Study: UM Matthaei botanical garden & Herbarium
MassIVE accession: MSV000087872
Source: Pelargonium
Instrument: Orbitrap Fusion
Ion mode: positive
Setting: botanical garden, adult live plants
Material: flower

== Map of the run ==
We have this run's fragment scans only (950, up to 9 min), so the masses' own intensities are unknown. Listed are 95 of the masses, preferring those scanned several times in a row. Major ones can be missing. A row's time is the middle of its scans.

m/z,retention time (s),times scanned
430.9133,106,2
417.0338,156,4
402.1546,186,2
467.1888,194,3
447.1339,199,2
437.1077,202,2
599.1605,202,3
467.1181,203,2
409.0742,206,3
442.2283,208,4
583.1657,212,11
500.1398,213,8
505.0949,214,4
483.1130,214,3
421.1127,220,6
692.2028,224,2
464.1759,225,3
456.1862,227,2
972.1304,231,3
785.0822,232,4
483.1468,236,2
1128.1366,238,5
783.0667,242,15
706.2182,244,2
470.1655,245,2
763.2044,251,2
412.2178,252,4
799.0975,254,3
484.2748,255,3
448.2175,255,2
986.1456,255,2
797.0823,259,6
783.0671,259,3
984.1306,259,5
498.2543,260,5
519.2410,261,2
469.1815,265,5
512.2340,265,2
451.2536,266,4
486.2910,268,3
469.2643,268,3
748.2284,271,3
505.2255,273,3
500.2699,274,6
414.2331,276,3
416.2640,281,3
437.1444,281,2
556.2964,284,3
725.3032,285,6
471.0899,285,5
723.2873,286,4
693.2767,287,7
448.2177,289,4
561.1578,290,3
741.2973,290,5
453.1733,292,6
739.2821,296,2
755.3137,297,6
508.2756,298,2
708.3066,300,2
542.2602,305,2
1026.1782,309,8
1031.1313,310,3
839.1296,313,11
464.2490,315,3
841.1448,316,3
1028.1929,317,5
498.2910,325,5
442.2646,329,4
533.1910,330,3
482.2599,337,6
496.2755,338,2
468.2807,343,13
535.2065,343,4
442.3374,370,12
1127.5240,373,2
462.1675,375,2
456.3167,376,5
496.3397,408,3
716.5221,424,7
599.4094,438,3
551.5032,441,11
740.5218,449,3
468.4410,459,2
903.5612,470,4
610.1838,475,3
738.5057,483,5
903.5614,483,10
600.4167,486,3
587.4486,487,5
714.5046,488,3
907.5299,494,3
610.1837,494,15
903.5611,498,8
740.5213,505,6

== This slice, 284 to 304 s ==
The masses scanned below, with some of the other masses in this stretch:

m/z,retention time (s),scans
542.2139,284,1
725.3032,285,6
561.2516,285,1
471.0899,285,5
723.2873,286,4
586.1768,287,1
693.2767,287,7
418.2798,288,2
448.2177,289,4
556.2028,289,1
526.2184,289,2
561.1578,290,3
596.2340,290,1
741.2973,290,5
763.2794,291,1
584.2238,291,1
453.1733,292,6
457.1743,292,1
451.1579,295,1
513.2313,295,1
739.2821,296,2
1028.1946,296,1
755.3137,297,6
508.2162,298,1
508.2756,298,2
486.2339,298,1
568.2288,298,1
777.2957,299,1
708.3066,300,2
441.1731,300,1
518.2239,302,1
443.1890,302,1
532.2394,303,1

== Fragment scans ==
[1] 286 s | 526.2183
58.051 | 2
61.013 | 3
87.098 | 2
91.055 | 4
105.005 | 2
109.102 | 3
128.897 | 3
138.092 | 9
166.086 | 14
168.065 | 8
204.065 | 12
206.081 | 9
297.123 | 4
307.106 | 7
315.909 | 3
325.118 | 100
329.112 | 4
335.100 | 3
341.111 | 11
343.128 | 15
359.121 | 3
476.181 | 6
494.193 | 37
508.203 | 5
C27H32N3O8+; most likely C27H31N3O8 as [M+H]+. No structure assigned. Estimated probability 0.84.
Peaks:
- 138.092 = C8H12NO+
- 166.086 = C9H12NO2+
- 168.065 = C8H10NO3+
- 204.065 = C11H10NO3+
- 206.081 = C11H12NO3+
- 325.118 = C18H17N2O4+
- 329.112 = C17H17N2O5+
- 341.111 = C15H19NO8+•
- 343.128 = C18H19N2O5+
- 476.181 = C26H26N3O6+
- 494.193 = C26H28N3O7+

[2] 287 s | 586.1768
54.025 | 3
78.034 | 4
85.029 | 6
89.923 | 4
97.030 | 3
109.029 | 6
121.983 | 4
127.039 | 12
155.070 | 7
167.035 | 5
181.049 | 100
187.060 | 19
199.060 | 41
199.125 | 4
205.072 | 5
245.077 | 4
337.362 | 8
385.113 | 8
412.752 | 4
C25H32NO15+; most likely C25H28O15 as [M+NH4]+. No structure assigned. Estimated probability 0.99.
Peaks:
- 85.029 = C4H5O2+
- 109.029 = C6H5O2+
- 127.039 = C6H7O3+
- 155.070 = C8H11O3+
- 167.035 = C8H7O4+
- 181.049 = C9H9O4+
- 187.060 = C8H11O5+
- 199.060 = C9H11O5+
- 205.072 = C8H13O6+
- 385.113 = C17H21O10+

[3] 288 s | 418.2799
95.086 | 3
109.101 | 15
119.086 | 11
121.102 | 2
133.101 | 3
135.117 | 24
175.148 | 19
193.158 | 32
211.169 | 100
C21H40NO7+; most likely C21H36O7 as [M+NH4]+. No structure assigned. Estimated probability 0.88.
Peaks:
- 109.101 = C8H13+
- 119.086 = C9H11+
- 135.117 = C10H15+
- 175.148 = C13H19+
- 193.158 = C13H21O+
- 211.169 = C13H23O2+

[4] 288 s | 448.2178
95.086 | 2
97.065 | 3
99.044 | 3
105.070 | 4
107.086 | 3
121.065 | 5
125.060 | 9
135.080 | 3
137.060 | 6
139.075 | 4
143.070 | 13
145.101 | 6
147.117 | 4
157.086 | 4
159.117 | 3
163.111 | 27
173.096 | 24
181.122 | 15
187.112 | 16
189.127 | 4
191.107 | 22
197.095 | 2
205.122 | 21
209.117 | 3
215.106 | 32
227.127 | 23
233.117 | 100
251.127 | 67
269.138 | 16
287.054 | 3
C20H34NO10+; most likely C20H30O10 as [M+NH4]+. No structure assigned. Estimated probability 0.96.
Chance of each structure for C20H30O10 [M+NH4]+:
- 0.41 CC(C=CC(=O)O)=CC=CCC(OC1OC(CO)C(O)C(O)C1O)C(C)CC(=O)O
- 0.59 something else
Peaks:
- 121.065 = C8H9O+
- 125.060 = C7H9O2+
- 137.060 = C8H9O2+
- 143.070 = C7H11O3+
- 145.101 = C11H13+
- 147.117 = C11H15+
- 157.086 = C8H13O3+
- 163.111 = C11H15O+
- 173.096 = C12H13O+
- 181.122 = C11H17O2+
- 187.112 = C13H15O+
- 189.127 = C13H17O+
- 191.107 = C12H15O2+
- 205.122 = C13H17O2+
- 215.106 = C14H15O2+
- 227.127 = C12H19O4+
- 233.117 = C14H17O3+
- 251.127 = C14H19O4+
- 269.138 = C14H21O5+

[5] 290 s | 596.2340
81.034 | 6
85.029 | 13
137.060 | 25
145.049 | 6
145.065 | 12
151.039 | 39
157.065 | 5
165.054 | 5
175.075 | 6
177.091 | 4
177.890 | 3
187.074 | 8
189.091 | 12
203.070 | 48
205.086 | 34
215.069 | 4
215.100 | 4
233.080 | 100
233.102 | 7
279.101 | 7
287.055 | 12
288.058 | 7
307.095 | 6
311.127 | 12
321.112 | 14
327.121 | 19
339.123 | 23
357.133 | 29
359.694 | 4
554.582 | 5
[M+NH4]+ of C28H34O13: 8-Hydroxypinoresinol-acetat, COc1cc(C2OCC3(OC(C)=O)C(c4ccc(OC5OC(CO)C(O)C(O)C5O)c(OC)c4)OCC23)ccc1O, or an isomer much like it. Estimated probability 0.92.
Chance of each structure for C28H34O13 [M+NH4]+:
- 0.26 8-Hydroxypinoresinol-acetat, COc1cc(C2OCC3(OC(C)=O)C(c4ccc(OC5OC(CO)C(O)C(O)C5O)c(OC)c4)OCC23)ccc1O
- 0.12 COc1cc(C2OCC3C(c4ccc(OC5OC(CO)C(O)C(O)C5O)c(OC)c4)OCC23OC(C)=O)ccc1O (in silico)
- 0.62 something else
Peaks:
- 81.034 = C5H5O+
- 85.029 = C4H5O2+
- 137.060 = C8H9O2+
- 145.049 = C6H9O4+
- 145.065 = C10H9O+
- 151.039 = C8H7O3+
- 157.065 = C11H9O+
- 165.054 = C9H9O3+
- 175.075 = C11H11O2+
- 177.091 = C11H13O2+
- 189.091 = C12H13O2+
- 203.070 = C12H11O3+
- 205.086 = C12H13O3+
- 233.080 = C13H13O4+
- 233.102 = C10H17O6+
- 279.101 = C18H15O3+
- 287.055 = C15H11O6+
- 311.127 = C19H19O4+
- 321.112 = C20H17O4+
- 339.123 = C20H19O5+
- 357.133 = C20H21O6+

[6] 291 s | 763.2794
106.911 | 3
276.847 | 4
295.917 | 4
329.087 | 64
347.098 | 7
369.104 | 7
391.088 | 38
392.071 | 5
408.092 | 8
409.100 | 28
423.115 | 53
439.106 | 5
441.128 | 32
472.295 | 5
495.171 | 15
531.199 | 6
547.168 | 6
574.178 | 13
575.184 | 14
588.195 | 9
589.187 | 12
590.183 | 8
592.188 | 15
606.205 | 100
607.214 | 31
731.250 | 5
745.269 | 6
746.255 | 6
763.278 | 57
Best ion formula, uncertain: C36H44N4NaO13+. Another ion of the same compound would help confirm this. Estimated probability 0.85.
Peaks:
- 439.106 = C15H20N4NaO10+
- 574.178 = C28H29N3NaO9+
- 575.184 = C25H32N2NaO12+
- 588.195 = C29H31N3NaO9+
- 589.187 = C25H32N3NaO12+•
- 592.188 = C25H33N2NaO13+•
- 606.205 = C29H33N3NaO10+
- 745.269 = C36H42N4NaO12+
- 746.255 = C36H41N3NaO13+
- 763.278 = precursor

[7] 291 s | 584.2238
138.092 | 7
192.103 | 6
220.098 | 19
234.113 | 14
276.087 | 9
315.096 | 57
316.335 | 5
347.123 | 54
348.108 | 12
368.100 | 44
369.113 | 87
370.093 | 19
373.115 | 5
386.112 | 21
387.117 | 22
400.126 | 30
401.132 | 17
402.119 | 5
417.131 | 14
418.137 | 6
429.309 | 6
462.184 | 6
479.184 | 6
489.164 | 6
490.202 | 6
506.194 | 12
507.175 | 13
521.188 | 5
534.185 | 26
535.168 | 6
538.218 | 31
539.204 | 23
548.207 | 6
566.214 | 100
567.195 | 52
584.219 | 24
Mass differences fit H2O to 566.214, CH3NO to 539.204, CH2O2 to 538.218. Small ions: 138.092 C8H12NO+. No confident formula. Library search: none.

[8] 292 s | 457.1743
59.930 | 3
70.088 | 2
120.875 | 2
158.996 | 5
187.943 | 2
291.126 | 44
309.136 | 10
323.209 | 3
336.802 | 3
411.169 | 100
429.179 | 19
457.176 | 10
Mass differences fit CO to 429.179, CH2O2 to 411.169. Tentative formulas, best first: C19H29N4O7S+ 0.09; C21H30ClN2O7+ 0.09. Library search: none.

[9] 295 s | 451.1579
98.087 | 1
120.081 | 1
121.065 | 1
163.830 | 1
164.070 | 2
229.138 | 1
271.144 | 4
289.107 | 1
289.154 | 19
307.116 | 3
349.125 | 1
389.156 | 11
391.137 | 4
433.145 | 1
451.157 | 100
The ion is C20H28NaO10+. This scan alone may not settle the call.

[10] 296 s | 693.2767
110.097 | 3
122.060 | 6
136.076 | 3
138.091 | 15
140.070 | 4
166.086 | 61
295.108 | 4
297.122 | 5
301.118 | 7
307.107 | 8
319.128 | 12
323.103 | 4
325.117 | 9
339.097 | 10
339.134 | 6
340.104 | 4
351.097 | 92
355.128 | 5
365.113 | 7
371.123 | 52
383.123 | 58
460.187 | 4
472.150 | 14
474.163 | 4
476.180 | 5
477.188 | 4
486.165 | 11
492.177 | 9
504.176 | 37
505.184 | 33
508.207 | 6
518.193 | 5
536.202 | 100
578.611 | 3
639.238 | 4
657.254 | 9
C35H41N4O11+; most likely C35H40N4O11 as [M+H]+. No structure assigned. Estimated probability 0.96.
Peaks:
- 122.060 = C7H8NO+
- 138.091 = C8H12NO+
- 166.086 = C9H12NO2+
- 295.108 = C17H15N2O3+
- 301.118 = C16H17N2O4+
- 307.107 = C18H15N2O3+
- 319.128 = C16H19N2O5+
- 323.103 = C18H15N2O4+
- 339.097 = C18H15N2O5+
- 339.134 = C19H19N2O4+
- 351.097 = C19H15N2O5+
- 355.128 = C19H19N2O5+
- 365.113 = C20H17N2O5+
- 371.123 = C19H19N2O6+
- 383.123 = C20H19N2O6+
- 460.187 = C26H26N3O5+
- 472.150 = C26H22N3O6+
- 476.180 = C26H26N3O6+
- 486.165 = C27H24N3O6+
- 492.177 = C26H26N3O7+
- 504.176 = C27H26N3O7+
- 508.207 = C27H30N3O7+
- 518.193 = C28H28N3O7+
- 536.202 = C28H30N3O8+
- 657.254 = C35H37N4O9+

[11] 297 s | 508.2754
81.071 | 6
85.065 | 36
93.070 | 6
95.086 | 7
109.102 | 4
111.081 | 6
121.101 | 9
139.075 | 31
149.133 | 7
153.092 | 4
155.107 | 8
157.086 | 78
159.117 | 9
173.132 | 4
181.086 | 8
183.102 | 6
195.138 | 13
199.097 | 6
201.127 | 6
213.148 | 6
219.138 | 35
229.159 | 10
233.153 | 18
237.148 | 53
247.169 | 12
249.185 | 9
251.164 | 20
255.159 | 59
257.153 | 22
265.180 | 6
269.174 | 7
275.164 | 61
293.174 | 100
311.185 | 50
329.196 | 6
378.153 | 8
C23H42NO11+; most likely C23H38O11 as [M+NH4]+. No structure assigned. Estimated probability 0.86.
Peaks:
- 81.071 = C6H9+
- 85.065 = C5H9O+
- 93.070 = C7H9+
- 95.086 = C7H11+
- 109.102 = C8H13+
- 111.081 = C7H11O+
- 121.101 = C9H13+
- 139.075 = C8H11O2+
- 149.133 = C11H17+
- 153.092 = C9H13O2+
- 155.107 = C9H15O2+
- 157.086 = C8H13O3+
- 159.117 = C12H15+
- 173.132 = C13H17+
- 181.086 = C10H13O3+
- 183.102 = C10H15O3+
- 195.138 = C12H19O2+
- 199.097 = C10H15O4+
- 201.127 = C14H17O+
- 213.148 = C12H21O3+
- 219.138 = C14H19O2+
- 229.159 = C16H21O+
- 233.153 = C15H21O2+
- 237.148 = C14H21O3+
- 247.169 = C16H23O2+
- 249.185 = C16H25O2+
- 251.164 = C15H23O3+
- 255.159 = C14H23O4+
- 257.153 = C17H21O2+
- 265.180 = C16H25O3+
- 269.174 = C15H25O4+
- 275.164 = C17H23O3+
- 311.185 = C17H27O5+
- 329.196 = C17H29O6+

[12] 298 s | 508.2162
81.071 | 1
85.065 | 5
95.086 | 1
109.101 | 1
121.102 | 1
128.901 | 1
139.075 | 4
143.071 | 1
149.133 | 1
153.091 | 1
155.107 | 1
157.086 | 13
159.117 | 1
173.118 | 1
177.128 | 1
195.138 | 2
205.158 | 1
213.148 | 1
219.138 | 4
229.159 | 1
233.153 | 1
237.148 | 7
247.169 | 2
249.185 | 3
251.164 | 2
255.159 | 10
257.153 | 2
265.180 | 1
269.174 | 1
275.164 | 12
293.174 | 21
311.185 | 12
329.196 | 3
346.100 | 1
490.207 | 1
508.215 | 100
C23H35NNaO10+; most likely C23H35NO10 as [M+Na]+. No structure assigned. Another ion of the same compound would help confirm this. Estimated probability 0.81.
Peaks:
- 85.065 = C5H9O+
- 95.086 = C7H11+
- 109.101 = C8H13+
- 139.075 = C8H11O2+
- 143.071 = C7H11O3+
- 155.107 = C9H15O2+
- 157.086 = C8H13O3+
- 177.128 = C12H17O+
- 195.138 = C12H19O2+
- 219.138 = C14H19O2+
- 229.159 = C16H21O+
- 233.153 = C15H21O2+
- 237.148 = C14H21O3+
- 247.169 = C16H23O2+
- 249.185 = C16H25O2+
- 251.164 = C15H23O3+
- 255.159 = C14H23O4+
- 257.153 = C17H21O2+
- 265.180 = C16H25O3+
- 269.174 = C15H25O4+
- 275.164 = C17H23O3+
- 293.174 = C17H25O4+
- 311.185 = C17H27O5+
- 329.196 = C17H29O6+
- 508.215 = precursor

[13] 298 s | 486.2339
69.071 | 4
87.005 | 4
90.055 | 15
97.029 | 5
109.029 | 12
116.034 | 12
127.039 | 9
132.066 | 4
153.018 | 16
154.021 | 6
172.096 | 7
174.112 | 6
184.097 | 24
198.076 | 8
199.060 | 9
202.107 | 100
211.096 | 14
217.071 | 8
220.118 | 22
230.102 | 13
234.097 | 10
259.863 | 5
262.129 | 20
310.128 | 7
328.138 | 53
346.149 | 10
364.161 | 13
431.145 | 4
Elutes with scan 12, and the two masses fit one molecule, C23H35NO10, as [M+Na]+ there and [M+H]+ here. The ion is then C23H36NO10+.
Chance of each structure for C23H35NO10 [M+H]+:
- 0.11 CC(C)(CO)C(O)C(=O)NCCC(=O)OCC1OC(OCCc2ccccc2)C(O)C(O)C1O (in silico)
- 0.89 something else
Peaks:
- 90.055 = C3H8NO2+
- 97.029 = C5H5O2+
- 109.029 = C6H5O2+
- 116.034 = C4H6NO3+
- 127.039 = C6H7O3+
- 132.066 = C5H10NO3+
- 153.018 = C7H5O4+
- 172.096 = C8H14NO3+
- 174.112 = C8H16NO3+
- 184.097 = C9H14NO3+
- 198.076 = C9H12NO4+
- 199.060 = C9H11O5+
- 202.107 = C9H16NO4+
- 211.096 = C11H15O4+
- 217.071 = C9H13O6+
- 220.118 = C9H18NO5+
- 230.102 = C10H16NO5+
- 234.097 = C9H16NO6+
- 262.129 = C11H20NO6+
- 310.128 = C15H20NO6+
- 346.149 = C15H24NO8+
- 364.161 = C15H26NO9+

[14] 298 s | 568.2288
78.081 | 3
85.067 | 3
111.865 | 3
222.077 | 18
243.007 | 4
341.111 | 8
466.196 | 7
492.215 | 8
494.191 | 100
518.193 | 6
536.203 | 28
Mass differences fit CH4O to 536.203. Tentative formulas, best first: C29H34N3O9+ 0.17. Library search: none.

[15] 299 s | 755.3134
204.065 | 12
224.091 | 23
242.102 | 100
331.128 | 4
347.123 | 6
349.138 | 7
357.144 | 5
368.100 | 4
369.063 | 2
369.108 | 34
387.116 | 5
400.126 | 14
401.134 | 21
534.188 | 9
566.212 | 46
Best ion formula, uncertain: C36H51O17+. Another ion of the same compound would help confirm this.

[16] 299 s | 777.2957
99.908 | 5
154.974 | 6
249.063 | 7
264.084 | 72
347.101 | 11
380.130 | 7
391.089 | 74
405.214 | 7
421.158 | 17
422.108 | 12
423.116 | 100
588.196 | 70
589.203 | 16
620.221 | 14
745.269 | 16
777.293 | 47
Best ion formula, uncertain: C36H50NaO17+. This scan alone may not settle the call. Estimated probability 0.79.
Peaks:
- 745.269 = C35H46NaO16+
- 777.293 = precursor

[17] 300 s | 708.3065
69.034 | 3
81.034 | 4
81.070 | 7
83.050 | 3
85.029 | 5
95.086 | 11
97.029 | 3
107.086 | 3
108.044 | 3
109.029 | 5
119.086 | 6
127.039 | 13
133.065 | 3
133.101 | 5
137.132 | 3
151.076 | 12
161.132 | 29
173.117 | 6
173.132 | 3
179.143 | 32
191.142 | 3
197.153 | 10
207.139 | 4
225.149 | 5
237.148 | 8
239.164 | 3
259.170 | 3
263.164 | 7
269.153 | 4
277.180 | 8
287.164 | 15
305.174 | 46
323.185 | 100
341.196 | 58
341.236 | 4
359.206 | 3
Best ion formula, uncertain: C42H43N3NaO6+. Another ion of the same compound would help confirm this. Estimated probability 0.54.
Peaks:
- 81.034 = C5H5O+
- 81.070 = C6H9+
- 85.029 = C4H5O2+
- 95.086 = C7H11+
- 109.029 = C6H5O2+
- 119.086 = C9H11+
- 127.039 = C6H7O3+
- 133.101 = C10H13+
- 151.076 = C9H11O2+
- 161.132 = C12H17+
- 173.117 = C9H17O3+
- 179.143 = C12H19O+
- 197.153 = C12H21O2+
- 207.139 = C13H19O2+
- 225.149 = C13H21O3+
- 237.148 = C14H21O3+
- 263.164 = C16H23O3+
- 277.180 = C17H25O3+
- 287.164 = C18H23O3+
- 305.174 = C18H25O4+
- 323.185 = C18H27O5+
- 341.196 = C18H29O6+

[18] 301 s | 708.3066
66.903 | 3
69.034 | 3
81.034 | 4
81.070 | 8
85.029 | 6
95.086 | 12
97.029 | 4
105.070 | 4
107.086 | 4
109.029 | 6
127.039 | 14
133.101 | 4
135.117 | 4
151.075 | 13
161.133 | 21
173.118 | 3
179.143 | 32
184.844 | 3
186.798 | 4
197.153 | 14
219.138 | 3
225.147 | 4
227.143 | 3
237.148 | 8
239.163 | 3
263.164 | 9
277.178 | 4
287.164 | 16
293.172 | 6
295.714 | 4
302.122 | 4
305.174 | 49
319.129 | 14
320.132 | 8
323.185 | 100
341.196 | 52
Small ions: 161.133 C12H17+, 127.039 C6H7O3+, 109.029 C6H5O2+, 95.086 C7H11+, 85.029 C4H5O2+, 81.070 C6H9+. Tentative formulas, best first: C44H42N3O6+ 0.14. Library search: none.

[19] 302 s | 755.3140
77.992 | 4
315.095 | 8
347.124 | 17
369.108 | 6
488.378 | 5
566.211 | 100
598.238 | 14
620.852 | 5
Best ion formula, uncertain: C36H51O17+. Another ion of the same compound would help confirm this. Some main peaks are unassigned, so the spectrum may be mixed.

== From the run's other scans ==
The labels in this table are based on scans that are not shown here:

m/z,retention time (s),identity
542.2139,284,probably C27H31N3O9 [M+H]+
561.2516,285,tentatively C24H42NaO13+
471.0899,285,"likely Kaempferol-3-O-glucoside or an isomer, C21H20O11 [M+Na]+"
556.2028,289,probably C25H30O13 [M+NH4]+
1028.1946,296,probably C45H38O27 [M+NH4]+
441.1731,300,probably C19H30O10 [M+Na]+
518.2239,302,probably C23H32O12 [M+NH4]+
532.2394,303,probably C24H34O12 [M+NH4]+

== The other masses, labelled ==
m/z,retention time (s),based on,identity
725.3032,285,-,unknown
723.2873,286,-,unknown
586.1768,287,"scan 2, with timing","probably C25H28O15 [M+NH4]+, though it may just be [M+2Na-H]+ of the molecule that gives 542.2139 (C27H31N3O9)"
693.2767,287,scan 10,probably C35H40N4O11 [M+H]+
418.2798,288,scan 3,probably C21H36O7 [M+NH4]+
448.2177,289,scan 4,probably C20H30O10 [M+NH4]+
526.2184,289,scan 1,probably C27H31N3O8 [M+H]+
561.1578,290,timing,probably [M+Na]+ of the molecule that gives 556.2028 (C25H30O13)
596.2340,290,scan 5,"8-Hydroxypinoresinol-acetat or an isomer, C28H34O13 [M+NH4]+"
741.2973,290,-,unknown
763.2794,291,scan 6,tentatively C36H44N4NaO13+
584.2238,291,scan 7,unknown
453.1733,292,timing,probably [M+Na]+ of the molecule that gives 448.2177 (C20H30O10)
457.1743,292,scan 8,unknown
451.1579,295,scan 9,probably C20H28NaO10+
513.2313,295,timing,probably [M+Na]+ of the molecule that gives 508.2756 (C23H38O11)
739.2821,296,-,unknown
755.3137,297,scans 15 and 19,tentatively C36H51O17+
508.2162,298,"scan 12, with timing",probably [M+Na]+ of the molecule that gives 486.2339 (C23H35NO10)
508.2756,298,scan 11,probably C23H38O11 [M+NH4]+
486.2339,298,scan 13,probably C23H35NO10 [M+H]+
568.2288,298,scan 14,unknown
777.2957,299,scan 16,tentatively C36H50NaO17+
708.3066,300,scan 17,tentatively C42H43N3NaO6+
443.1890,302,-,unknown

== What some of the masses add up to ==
- At 289 s, 2 masses probably come from one molecule, C20H30O10: 448.2177 [M+NH4]+ and 453.1733 [M+Na]+.
- At 289 s, 2 masses probably come from one molecule, C25H30O13: 556.2028 [M+NH4]+ and 561.1578 [M+Na]+.
- At 298 s, 2 masses probably come from one molecule, C23H38O11: 508.2756 [M+NH4]+ and 513.2313 [M+Na]+.
- At 298 s, 2 masses probably come from one molecule, C23H35NO10: 486.2339 [M+H]+ and 508.2162 [M+Na]+.